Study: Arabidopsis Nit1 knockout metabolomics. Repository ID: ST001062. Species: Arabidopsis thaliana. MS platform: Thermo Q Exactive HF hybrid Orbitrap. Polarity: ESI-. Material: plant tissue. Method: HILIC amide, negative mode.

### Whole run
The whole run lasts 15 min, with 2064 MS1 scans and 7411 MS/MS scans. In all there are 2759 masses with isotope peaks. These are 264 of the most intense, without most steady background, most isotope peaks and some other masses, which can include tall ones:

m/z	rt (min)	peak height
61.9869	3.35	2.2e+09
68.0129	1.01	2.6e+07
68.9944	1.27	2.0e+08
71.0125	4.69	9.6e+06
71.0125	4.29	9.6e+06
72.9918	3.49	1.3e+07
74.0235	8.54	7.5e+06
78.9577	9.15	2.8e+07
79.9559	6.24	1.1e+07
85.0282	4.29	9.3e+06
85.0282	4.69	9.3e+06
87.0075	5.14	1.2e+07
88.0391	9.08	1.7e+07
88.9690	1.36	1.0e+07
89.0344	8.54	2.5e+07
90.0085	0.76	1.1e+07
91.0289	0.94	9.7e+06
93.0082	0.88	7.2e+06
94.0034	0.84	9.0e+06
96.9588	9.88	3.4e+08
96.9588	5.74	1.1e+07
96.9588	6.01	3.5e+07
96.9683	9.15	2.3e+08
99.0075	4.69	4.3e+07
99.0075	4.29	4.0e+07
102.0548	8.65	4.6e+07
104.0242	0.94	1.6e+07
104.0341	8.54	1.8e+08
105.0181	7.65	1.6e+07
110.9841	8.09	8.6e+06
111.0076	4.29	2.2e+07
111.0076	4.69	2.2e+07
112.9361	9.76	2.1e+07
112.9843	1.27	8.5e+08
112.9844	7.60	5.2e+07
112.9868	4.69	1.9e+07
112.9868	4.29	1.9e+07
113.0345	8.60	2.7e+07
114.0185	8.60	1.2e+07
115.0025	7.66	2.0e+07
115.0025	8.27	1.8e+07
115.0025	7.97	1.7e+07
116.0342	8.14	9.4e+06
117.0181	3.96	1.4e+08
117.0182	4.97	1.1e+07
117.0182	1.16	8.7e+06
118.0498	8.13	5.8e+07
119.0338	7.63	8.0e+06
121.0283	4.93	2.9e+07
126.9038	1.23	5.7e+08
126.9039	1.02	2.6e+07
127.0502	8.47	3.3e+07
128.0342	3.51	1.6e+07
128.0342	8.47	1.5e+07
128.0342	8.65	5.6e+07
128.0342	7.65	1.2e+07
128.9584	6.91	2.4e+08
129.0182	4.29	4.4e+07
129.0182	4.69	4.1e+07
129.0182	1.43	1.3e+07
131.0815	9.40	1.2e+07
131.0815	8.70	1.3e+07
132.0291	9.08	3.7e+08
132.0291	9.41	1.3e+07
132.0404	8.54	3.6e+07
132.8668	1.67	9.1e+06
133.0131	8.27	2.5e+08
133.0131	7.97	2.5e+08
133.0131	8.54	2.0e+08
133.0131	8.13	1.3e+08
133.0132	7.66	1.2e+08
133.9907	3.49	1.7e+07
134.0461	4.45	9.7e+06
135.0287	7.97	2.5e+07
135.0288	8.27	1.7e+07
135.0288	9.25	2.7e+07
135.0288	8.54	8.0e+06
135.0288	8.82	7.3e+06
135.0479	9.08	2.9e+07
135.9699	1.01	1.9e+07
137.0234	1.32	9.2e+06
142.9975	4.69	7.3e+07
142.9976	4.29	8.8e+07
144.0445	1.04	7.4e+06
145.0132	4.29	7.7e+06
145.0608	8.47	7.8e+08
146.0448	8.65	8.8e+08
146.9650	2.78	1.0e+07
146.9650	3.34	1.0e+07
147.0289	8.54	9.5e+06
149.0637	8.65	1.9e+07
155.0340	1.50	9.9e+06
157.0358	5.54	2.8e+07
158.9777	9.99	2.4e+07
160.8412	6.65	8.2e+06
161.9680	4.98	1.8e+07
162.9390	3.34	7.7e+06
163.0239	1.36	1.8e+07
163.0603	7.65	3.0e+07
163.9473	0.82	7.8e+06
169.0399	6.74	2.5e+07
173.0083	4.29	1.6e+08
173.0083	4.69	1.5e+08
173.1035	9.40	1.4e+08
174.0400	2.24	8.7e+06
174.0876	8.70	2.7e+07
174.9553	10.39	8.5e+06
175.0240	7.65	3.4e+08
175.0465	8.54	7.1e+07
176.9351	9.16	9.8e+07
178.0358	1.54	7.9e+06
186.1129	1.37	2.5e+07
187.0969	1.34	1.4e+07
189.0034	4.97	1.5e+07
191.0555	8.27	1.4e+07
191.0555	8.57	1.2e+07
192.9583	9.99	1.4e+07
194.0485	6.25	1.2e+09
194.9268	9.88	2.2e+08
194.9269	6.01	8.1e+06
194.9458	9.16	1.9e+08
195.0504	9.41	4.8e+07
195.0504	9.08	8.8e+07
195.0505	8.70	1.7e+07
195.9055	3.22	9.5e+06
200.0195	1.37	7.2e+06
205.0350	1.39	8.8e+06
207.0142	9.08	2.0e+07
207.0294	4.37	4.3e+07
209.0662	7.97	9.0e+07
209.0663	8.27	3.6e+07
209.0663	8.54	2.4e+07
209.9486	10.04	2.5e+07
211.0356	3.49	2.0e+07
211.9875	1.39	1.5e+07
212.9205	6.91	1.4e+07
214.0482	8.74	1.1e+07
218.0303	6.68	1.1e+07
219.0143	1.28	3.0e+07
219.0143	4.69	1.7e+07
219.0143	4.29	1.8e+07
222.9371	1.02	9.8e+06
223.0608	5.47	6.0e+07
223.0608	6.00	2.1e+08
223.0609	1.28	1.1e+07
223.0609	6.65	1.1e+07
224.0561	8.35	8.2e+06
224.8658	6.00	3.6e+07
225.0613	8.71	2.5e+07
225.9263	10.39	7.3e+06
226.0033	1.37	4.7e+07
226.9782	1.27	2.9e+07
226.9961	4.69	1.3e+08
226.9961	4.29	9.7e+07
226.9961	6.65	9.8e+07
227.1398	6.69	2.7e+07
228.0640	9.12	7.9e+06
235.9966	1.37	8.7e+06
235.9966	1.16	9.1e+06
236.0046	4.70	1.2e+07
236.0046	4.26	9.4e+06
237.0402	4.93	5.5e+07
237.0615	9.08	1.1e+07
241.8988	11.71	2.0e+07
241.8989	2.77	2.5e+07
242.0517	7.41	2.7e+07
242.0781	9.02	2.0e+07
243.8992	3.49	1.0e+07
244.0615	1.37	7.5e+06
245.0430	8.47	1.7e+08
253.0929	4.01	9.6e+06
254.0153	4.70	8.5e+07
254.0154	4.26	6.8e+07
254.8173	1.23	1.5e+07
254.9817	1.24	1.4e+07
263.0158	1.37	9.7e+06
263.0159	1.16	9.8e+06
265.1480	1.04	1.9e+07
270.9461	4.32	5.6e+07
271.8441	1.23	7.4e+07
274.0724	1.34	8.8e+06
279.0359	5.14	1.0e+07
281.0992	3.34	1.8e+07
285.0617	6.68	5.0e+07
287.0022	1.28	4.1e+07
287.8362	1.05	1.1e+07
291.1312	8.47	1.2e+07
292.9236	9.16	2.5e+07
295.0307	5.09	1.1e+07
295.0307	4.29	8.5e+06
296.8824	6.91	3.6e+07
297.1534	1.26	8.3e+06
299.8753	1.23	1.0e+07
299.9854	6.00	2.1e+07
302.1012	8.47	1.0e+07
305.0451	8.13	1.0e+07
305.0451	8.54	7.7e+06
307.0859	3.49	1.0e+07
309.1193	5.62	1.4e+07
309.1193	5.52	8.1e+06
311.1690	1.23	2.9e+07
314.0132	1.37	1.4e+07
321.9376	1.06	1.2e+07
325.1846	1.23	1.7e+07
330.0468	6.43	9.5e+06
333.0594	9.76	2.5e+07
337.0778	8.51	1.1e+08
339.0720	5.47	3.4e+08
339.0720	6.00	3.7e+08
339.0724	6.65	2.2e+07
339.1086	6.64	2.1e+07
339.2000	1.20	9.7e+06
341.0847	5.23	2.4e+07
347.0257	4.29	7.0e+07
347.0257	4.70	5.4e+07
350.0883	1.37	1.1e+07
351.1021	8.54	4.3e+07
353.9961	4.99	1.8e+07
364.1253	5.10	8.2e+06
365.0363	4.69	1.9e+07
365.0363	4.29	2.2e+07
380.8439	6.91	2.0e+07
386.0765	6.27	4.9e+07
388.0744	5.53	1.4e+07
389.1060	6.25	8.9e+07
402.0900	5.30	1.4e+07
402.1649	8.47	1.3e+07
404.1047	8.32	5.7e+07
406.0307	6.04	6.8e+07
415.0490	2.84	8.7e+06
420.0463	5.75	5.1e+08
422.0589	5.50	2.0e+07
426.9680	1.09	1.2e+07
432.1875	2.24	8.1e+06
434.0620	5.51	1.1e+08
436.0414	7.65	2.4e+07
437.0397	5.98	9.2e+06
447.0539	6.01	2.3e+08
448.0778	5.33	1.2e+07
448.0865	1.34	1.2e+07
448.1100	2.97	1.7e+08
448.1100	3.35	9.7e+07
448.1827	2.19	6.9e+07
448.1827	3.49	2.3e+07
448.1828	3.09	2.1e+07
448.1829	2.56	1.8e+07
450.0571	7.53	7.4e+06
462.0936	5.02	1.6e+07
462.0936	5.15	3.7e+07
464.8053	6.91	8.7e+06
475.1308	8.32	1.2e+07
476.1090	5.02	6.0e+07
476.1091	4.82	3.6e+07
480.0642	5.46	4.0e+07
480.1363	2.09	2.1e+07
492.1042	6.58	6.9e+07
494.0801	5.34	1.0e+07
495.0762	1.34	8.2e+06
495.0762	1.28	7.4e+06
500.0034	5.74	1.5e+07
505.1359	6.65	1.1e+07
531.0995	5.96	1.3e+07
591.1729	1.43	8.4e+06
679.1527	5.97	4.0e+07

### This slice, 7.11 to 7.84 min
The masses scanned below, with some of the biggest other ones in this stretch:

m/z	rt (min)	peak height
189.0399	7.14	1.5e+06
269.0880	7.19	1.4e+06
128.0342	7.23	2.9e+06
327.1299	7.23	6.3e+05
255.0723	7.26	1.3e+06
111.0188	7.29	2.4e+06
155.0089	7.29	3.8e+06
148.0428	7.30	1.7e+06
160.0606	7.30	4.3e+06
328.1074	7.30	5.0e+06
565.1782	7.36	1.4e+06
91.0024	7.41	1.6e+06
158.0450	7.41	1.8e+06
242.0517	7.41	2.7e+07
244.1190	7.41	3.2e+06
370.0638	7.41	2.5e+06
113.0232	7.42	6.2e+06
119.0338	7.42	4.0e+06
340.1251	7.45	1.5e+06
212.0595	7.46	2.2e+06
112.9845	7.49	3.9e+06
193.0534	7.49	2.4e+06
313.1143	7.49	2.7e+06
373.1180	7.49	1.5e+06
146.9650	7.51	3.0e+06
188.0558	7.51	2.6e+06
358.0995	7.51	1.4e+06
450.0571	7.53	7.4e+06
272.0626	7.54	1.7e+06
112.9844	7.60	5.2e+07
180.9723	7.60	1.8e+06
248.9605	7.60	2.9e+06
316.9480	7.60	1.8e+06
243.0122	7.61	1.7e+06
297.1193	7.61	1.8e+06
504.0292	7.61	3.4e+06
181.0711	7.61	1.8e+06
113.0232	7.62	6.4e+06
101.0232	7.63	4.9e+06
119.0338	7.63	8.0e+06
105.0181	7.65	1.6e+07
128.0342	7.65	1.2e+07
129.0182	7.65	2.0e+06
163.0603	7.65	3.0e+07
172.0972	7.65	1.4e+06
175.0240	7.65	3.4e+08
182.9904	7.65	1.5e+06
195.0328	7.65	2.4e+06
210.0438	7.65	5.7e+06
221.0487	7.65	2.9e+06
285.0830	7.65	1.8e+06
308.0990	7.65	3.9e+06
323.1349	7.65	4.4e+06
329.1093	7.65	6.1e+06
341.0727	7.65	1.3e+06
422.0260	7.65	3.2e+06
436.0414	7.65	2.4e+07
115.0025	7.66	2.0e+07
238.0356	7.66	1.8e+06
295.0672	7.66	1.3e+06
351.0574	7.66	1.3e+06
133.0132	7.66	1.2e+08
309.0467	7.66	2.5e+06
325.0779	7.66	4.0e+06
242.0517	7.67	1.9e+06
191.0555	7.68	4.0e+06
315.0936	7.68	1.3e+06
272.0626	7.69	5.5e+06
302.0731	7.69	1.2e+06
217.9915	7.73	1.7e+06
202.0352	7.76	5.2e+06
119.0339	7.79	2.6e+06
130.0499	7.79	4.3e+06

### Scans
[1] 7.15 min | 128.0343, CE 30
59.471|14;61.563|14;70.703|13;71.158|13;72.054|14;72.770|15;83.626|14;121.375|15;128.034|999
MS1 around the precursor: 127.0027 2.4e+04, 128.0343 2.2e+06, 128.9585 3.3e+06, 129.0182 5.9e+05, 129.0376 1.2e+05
Best ion formula, uncertain: C5H6NO3-. A better scan would help confirm this.

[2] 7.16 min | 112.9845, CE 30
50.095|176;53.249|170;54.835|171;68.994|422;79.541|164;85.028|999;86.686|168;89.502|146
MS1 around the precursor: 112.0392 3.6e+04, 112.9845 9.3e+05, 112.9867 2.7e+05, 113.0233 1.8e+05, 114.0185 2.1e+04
Ion formula C2F3O2-; adduct and structure open. A better scan would help confirm this. Much of the strong signal is not assigned to this ion.

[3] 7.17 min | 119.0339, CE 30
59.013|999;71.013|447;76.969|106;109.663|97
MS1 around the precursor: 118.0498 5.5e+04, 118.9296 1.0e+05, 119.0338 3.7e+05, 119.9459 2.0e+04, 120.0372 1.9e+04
Best ion formula, uncertain: C4H7O4-. (p = 0.54).
Peaks:
  59.013 C2H3O2- (C2H4O2 lost)
  71.013 C3H3O2- (CH4O2 lost)

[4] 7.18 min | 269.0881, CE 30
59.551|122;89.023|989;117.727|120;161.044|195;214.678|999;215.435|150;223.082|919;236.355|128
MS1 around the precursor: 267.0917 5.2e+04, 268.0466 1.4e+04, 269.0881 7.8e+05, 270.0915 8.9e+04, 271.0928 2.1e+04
Ion formula C9H17O9-; adduct and structure open. (p = 1.00).
Peaks:
  89.023 C3H5O3- (C6H12O6 lost)
  161.044 C6H9O5- (C3H8O4 lost)
  223.082 C8H15O7- (CH2O2 lost)

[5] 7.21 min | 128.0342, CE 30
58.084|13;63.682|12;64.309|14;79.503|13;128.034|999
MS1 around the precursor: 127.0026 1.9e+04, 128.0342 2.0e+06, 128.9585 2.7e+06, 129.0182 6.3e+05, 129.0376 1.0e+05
Best ion formula, uncertain: C5H6NO3-. A better scan would help confirm this.

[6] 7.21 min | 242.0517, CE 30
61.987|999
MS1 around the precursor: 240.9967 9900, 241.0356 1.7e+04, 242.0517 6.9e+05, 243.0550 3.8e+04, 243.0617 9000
Best ion formula, uncertain: C6H12NO9-. A better scan would help confirm this. (p = 0.74)

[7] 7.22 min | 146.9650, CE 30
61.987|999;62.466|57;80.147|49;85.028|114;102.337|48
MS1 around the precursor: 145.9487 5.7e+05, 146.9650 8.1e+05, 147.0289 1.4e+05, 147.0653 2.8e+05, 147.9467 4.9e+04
Likely inorganic or metal-containing ion. A better scan would help confirm this. (p = 0.78)

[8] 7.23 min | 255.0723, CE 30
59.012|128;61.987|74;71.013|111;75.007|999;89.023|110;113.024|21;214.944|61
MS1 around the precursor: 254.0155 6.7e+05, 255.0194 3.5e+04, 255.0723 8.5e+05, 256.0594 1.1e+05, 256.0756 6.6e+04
Best ion formula, uncertain: C8H15O9-. (p = 0.81).
Possible structures for C8H16O9 [M-H]- (probability):
  O=C(CO)OC(O)C(O)C(O)C(O)C(O)CO 0.19
  2,3,4,5,6,7,8-heptahydroxyoctanoic acid, O=C(O)C(O)C(O)C(O)C(O)C(O)C(O)CO 0.08
  2-[(2R,3S,4R,5R)-1,2,3,4,5,6-hexahydroxyhexoxy]acetic acid, O=C(O)COC(O)C(O)C(O)C(O)C(O)CO 0.07
  something else 0.66
Peaks:
  59.012 C2H3O2- (C6H12O7 lost)
  71.013 C3H3O2- (C5H12O7 lost)
  75.007 C2H3O3- (C6H12O6 lost)
  89.023 C3H5O3- (C5H10O6 lost)

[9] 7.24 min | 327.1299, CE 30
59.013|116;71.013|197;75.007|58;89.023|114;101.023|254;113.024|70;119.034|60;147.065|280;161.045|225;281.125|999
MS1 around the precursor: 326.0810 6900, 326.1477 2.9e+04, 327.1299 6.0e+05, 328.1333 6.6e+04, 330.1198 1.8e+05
Ion formula C12H23O10-; adduct and structure open. (p = 1.00).
Peaks:
  59.013 C2H3O2-
  71.013 C3H3O2-
  75.007 C2H3O3-
  89.023 C3H5O3-
  101.023 C4H5O3-
  113.024 C5H5O3-
  119.034 C4H7O4-
  147.065 C6H11O4- (C6H12O6 lost)
  161.045 C6H9O5- (C6H14O5 lost)

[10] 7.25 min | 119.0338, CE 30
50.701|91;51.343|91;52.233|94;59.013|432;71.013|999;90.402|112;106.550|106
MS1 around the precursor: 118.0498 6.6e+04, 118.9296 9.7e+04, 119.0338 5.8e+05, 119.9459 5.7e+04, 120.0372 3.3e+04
Ion formula C4H7O4-; adduct and structure open. (p = 0.92).
Peaks:
  59.013 C2H3O2- (C2H4O2 lost)
  71.013 C3H3O2- (CH4O2 lost)

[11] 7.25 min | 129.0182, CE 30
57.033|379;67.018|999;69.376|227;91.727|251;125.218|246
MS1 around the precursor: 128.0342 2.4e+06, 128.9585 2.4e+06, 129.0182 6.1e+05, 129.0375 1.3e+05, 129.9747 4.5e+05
Ion formula C5H5O4-; adduct and structure open. (p = 1.00) The spectrum may be mixed.
Peaks:
  57.033 C3H5O- (C2O3 lost)
  67.018 C4H3O- (CH2O3 lost)

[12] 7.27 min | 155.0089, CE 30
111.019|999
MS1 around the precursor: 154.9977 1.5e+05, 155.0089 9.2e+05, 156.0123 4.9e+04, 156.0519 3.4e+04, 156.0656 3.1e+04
Tentatively Orotic acid, O=C(O)c1cc(O)nc(O)n1 (C5H4N2O4, [M-H]-). A better scan would help confirm this. (p = 0.53).
Possible structures for C5H4N2O4 [M-H]- (probability):
  Orotic acid, O=C(O)c1cc(O)nc(O)n1 0.53
  something else 0.47
Peaks:
  111.019 C4H3N2O2- (CO2 lost)

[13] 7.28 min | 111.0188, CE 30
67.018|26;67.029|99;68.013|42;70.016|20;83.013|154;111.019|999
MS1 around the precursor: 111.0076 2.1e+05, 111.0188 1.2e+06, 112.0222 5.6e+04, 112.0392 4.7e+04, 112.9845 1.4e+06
Comes out with scan 12, whose fragments include this mass, so it may be a piece broken off in the ion source. From this scan alone: Best ion formula, uncertain: C4H3N2O2-. The call may need more than this one scan.

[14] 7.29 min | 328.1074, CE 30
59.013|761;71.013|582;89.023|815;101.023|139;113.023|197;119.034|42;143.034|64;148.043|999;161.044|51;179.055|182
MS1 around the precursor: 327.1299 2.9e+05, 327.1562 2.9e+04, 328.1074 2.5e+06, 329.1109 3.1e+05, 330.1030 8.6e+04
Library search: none. No formula scored well. Precursor loses C6H12O6 to 148.043. By mass alone: 89.023 C3H5O3-, 71.013 C3H3O2-, 59.013 C2H3O2-. Possible markers: 89.023 (lactate).

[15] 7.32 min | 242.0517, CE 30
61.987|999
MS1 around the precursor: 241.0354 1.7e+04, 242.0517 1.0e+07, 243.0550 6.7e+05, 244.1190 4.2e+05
Best ion formula, uncertain: C6H12NO9-. A better scan would help confirm this. (p = 0.74)

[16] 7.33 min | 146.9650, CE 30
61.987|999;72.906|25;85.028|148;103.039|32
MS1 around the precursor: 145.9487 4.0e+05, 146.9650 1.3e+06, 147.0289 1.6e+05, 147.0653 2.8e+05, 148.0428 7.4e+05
Likely inorganic or metal-containing ion. A better scan would help confirm this. (p = 0.78)

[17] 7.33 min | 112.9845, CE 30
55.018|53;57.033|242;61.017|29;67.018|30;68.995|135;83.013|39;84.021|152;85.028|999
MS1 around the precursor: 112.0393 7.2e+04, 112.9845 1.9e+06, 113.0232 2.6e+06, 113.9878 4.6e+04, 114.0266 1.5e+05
Ion formula C2F3O2-; adduct and structure open. Much of the strong signal is not assigned to this ion. The spectrum may be mixed.

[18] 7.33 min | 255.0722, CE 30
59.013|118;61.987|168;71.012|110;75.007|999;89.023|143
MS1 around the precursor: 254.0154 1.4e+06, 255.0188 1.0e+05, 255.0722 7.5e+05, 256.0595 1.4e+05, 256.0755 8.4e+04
Best ion formula, uncertain: C8H15O9-. (p = 0.81).
Peaks:
  59.013 C2H3O2- (C6H12O7 lost)
  71.012 C3H3O2- (C5H12O7 lost)
  75.007 C2H3O3- (C6H12O6 lost)
  89.023 C3H5O3- (C5H10O6 lost)

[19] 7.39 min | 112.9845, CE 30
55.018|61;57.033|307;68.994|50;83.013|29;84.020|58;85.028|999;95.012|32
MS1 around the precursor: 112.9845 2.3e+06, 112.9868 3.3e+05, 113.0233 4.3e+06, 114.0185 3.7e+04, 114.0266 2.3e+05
Ion formula C2F3O2-; adduct and structure open. Much of the strong signal is not assigned to this ion. The spectrum may be mixed.

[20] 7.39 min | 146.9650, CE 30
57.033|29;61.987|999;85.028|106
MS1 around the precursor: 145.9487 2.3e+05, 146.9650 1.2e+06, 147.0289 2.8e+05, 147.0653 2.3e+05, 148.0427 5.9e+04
Likely inorganic or metal-containing ion. A better scan would help confirm this. (p = 0.78)

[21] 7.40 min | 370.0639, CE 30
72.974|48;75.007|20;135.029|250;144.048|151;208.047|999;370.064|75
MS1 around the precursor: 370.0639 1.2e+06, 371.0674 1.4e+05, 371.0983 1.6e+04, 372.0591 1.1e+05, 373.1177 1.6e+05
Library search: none. Candidate ion formulas, none certain: C12H20NO8S2- 0.44.

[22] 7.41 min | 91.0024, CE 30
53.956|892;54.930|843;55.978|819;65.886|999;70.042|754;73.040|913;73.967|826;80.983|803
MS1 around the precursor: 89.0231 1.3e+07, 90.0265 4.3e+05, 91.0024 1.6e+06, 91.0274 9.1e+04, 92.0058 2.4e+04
Likely inorganic or metal-containing ion. (p = 0.65)

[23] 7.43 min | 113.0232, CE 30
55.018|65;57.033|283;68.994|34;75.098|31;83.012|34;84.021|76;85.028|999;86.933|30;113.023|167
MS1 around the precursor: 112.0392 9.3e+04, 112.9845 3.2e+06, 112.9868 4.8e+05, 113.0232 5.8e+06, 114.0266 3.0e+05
Ion C5H5O3-, likely [M-H]- of C5H6O3; structure open. (p = 0.88).
Possible structures for C5H6O3 [M-H]- (probability):
  CC1=C(O)C(=O)CO1 0.39
  2-methyloxolane-3,4-dione, CC1OCC(=O)C1=O 0.06
  3-hydroxy-2H-pyran-5-one, O=C1C=C(O)COC1 0.04
  something else 0.51
Peaks:
  55.018 C3H3O- (C2H2O2 lost)
  57.033 C3H5O- (C2O2 lost)
  85.028 C4H5O2- (CO lost)
  113.023 C5H5O3- precursor

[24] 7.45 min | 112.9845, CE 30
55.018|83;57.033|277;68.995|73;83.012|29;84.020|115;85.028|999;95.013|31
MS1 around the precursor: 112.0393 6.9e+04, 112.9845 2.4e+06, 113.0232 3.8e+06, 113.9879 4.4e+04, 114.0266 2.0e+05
Ion formula C2F3O2-; adduct and structure open. Much of the strong signal is not assigned to this ion. The spectrum may be mixed.

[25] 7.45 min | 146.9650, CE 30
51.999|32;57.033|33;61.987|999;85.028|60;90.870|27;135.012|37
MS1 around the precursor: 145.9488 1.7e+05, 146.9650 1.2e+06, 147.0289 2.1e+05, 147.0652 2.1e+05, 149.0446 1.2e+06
Likely inorganic or metal-containing ion. A better scan would help confirm this. (p = 0.78)

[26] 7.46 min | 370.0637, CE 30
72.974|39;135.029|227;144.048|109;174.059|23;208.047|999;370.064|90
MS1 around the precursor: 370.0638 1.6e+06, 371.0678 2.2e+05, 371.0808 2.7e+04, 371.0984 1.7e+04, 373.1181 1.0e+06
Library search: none. Candidate ion formulas, none certain: C12H20NO8S2- 0.49; C14H17N3O5PS- 0.12.

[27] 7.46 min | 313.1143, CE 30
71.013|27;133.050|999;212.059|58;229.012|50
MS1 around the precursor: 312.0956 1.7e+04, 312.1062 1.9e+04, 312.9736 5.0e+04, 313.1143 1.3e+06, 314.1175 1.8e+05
Best ion formula, uncertain: C11H21O10-. (p = 0.81).
Peaks:
  133.050 C5H9O4- (C6H12O6 lost)

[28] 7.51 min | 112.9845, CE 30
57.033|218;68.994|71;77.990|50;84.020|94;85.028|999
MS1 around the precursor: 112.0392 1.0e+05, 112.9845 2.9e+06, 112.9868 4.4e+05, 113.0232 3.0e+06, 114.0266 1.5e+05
Ion formula C2F3O2-; adduct and structure open. Much of the strong signal is not assigned to this ion. The spectrum may be mixed.

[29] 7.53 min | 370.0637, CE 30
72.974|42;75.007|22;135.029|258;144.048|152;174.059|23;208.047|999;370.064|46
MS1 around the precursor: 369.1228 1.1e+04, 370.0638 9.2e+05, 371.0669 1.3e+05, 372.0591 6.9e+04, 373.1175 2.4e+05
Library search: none. Candidate ion formulas, none certain: C12H20NO8S2- 0.49; C14H17N3O5PS- 0.12.

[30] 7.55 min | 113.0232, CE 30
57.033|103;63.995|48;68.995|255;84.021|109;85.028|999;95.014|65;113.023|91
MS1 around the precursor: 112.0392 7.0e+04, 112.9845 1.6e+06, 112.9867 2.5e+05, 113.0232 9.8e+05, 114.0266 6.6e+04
Ion C5H5O3-, likely [M-H]- of C5H6O3; structure open. (p = 0.88) The spectrum may be mixed.
Possible structures for C5H6O3 [M-H]- (probability):
  CC1=C(O)C(=O)CO1 0.39
  2-methyloxolane-3,4-dione, CC1OCC(=O)C1=O 0.06
  3-hydroxy-2H-pyran-5-one, O=C1C=C(O)COC1 0.04
  something else 0.51
Peaks:
  57.033 C3H5O- (C2O2 lost)
  85.028 C4H5O2- (CO lost)
  95.014 C5H3O2- (H2O lost)
  113.023 C5H5O3- precursor

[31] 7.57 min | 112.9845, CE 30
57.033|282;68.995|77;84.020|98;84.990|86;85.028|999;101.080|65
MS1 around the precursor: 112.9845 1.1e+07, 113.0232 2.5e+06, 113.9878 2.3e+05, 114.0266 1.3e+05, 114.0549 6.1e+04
Ion formula C2F3O2-; adduct and structure open. Much of the strong signal is not assigned to this ion.

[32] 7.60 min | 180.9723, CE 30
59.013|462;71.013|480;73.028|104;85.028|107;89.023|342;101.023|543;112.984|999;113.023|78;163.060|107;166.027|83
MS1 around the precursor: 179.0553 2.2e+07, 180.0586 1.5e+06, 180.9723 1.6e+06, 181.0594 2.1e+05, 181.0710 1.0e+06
Best ion formula, uncertain: C3HF3NaO4-. Another ion of the same compound would help confirm this. Much of the strong signal is not assigned to this ion.

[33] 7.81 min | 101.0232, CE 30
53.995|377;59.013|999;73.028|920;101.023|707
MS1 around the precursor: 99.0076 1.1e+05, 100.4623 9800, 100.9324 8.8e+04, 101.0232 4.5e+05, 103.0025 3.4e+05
Ion formula C4H5O3-; adduct and structure open. (p = 1.00).
Peaks:
  59.013 C2H3O2- (C2H2O lost)
  73.028 C3H5O2- (CO lost)
  101.023 C4H5O3- precursor

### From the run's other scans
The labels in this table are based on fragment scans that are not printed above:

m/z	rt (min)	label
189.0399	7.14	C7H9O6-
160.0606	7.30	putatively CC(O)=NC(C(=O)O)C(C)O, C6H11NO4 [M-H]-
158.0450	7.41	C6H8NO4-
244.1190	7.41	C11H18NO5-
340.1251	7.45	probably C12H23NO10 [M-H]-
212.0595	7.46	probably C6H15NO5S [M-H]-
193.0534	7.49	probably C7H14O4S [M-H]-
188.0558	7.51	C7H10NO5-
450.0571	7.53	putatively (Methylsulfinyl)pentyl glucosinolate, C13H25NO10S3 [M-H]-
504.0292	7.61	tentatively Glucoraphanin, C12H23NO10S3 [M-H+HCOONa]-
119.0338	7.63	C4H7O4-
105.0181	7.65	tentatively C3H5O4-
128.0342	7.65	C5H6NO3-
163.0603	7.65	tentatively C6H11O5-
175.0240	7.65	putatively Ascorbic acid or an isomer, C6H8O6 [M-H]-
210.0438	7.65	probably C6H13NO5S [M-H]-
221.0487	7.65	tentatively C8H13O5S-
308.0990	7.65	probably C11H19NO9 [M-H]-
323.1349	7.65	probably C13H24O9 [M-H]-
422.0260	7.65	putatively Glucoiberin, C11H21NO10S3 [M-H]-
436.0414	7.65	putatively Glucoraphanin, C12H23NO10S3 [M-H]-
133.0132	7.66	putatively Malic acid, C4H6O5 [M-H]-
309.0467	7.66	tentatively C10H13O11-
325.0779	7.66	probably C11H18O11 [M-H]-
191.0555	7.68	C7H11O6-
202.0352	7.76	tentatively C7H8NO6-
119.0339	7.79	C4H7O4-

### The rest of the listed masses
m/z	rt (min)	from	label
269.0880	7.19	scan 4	C9H17O9-
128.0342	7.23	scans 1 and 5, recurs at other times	tentatively C5H6NO3- (perhaps background, or a peak's tail)
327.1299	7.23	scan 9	C12H23O10-
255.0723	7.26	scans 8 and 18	tentatively C8H15O9-
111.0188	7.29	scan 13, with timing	C4H3N2O2-, probably an in-source fragment of the molecule that gives 155.0089 (tentatively Orotic acid)
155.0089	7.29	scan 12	tentatively Orotic acid, C5H4N2O4 [M-H]-
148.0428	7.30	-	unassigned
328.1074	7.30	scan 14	unassigned
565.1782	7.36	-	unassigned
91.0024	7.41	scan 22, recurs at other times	probably an inorganic or metal-containing ion (perhaps background, or a peak's tail)
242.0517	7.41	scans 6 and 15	tentatively C6H12NO9-
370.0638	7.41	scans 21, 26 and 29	unassigned
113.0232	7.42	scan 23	probably C5H6O3 [M-H]-
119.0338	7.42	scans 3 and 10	tentatively C4H7O4-
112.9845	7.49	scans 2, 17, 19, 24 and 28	probably C2F3O2- (the spectrum may be mixed)
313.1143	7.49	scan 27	tentatively C11H21O10-
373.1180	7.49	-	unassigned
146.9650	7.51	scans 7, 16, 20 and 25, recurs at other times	probably an inorganic or metal-containing ion (perhaps background, or a peak's tail)
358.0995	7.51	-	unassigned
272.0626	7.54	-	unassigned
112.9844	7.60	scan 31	probably C2F3O2- (the spectrum may be mixed)
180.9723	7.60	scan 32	tentatively C3HF3NaO4- (the spectrum may be mixed)
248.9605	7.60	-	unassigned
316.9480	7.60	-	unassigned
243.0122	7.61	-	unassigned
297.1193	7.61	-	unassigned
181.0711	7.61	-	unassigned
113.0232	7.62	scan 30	probably C5H6O3 [M-H]- (the spectrum may be mixed)
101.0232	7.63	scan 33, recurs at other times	C4H5O3- (perhaps background, or a peak's tail)
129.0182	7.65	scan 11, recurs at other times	C5H5O4- (the spectrum may be mixed) (perhaps background, or a peak's tail)
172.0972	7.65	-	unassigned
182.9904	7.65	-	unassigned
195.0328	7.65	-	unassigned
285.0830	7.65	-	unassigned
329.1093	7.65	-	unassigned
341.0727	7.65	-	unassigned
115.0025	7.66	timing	probably [M-H-H2O]- of the molecule that gives 133.0132 (putatively Malic acid)
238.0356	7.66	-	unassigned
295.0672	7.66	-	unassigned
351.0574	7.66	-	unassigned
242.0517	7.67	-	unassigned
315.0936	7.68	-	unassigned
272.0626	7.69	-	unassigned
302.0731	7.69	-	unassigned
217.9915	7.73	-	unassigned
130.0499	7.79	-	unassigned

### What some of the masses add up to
- At 7.29 min, 2 masses probably come from one molecule, tentatively Orotic acid (C5H4N2O4): 155.0089 [M-H]- and 111.0188 fragment.
- At 7.66 min, 2 masses probably come from one molecule, putatively Malic acid (C4H6O5): 133.0132 [M-H]- and 115.0025 [M-H-H2O]-.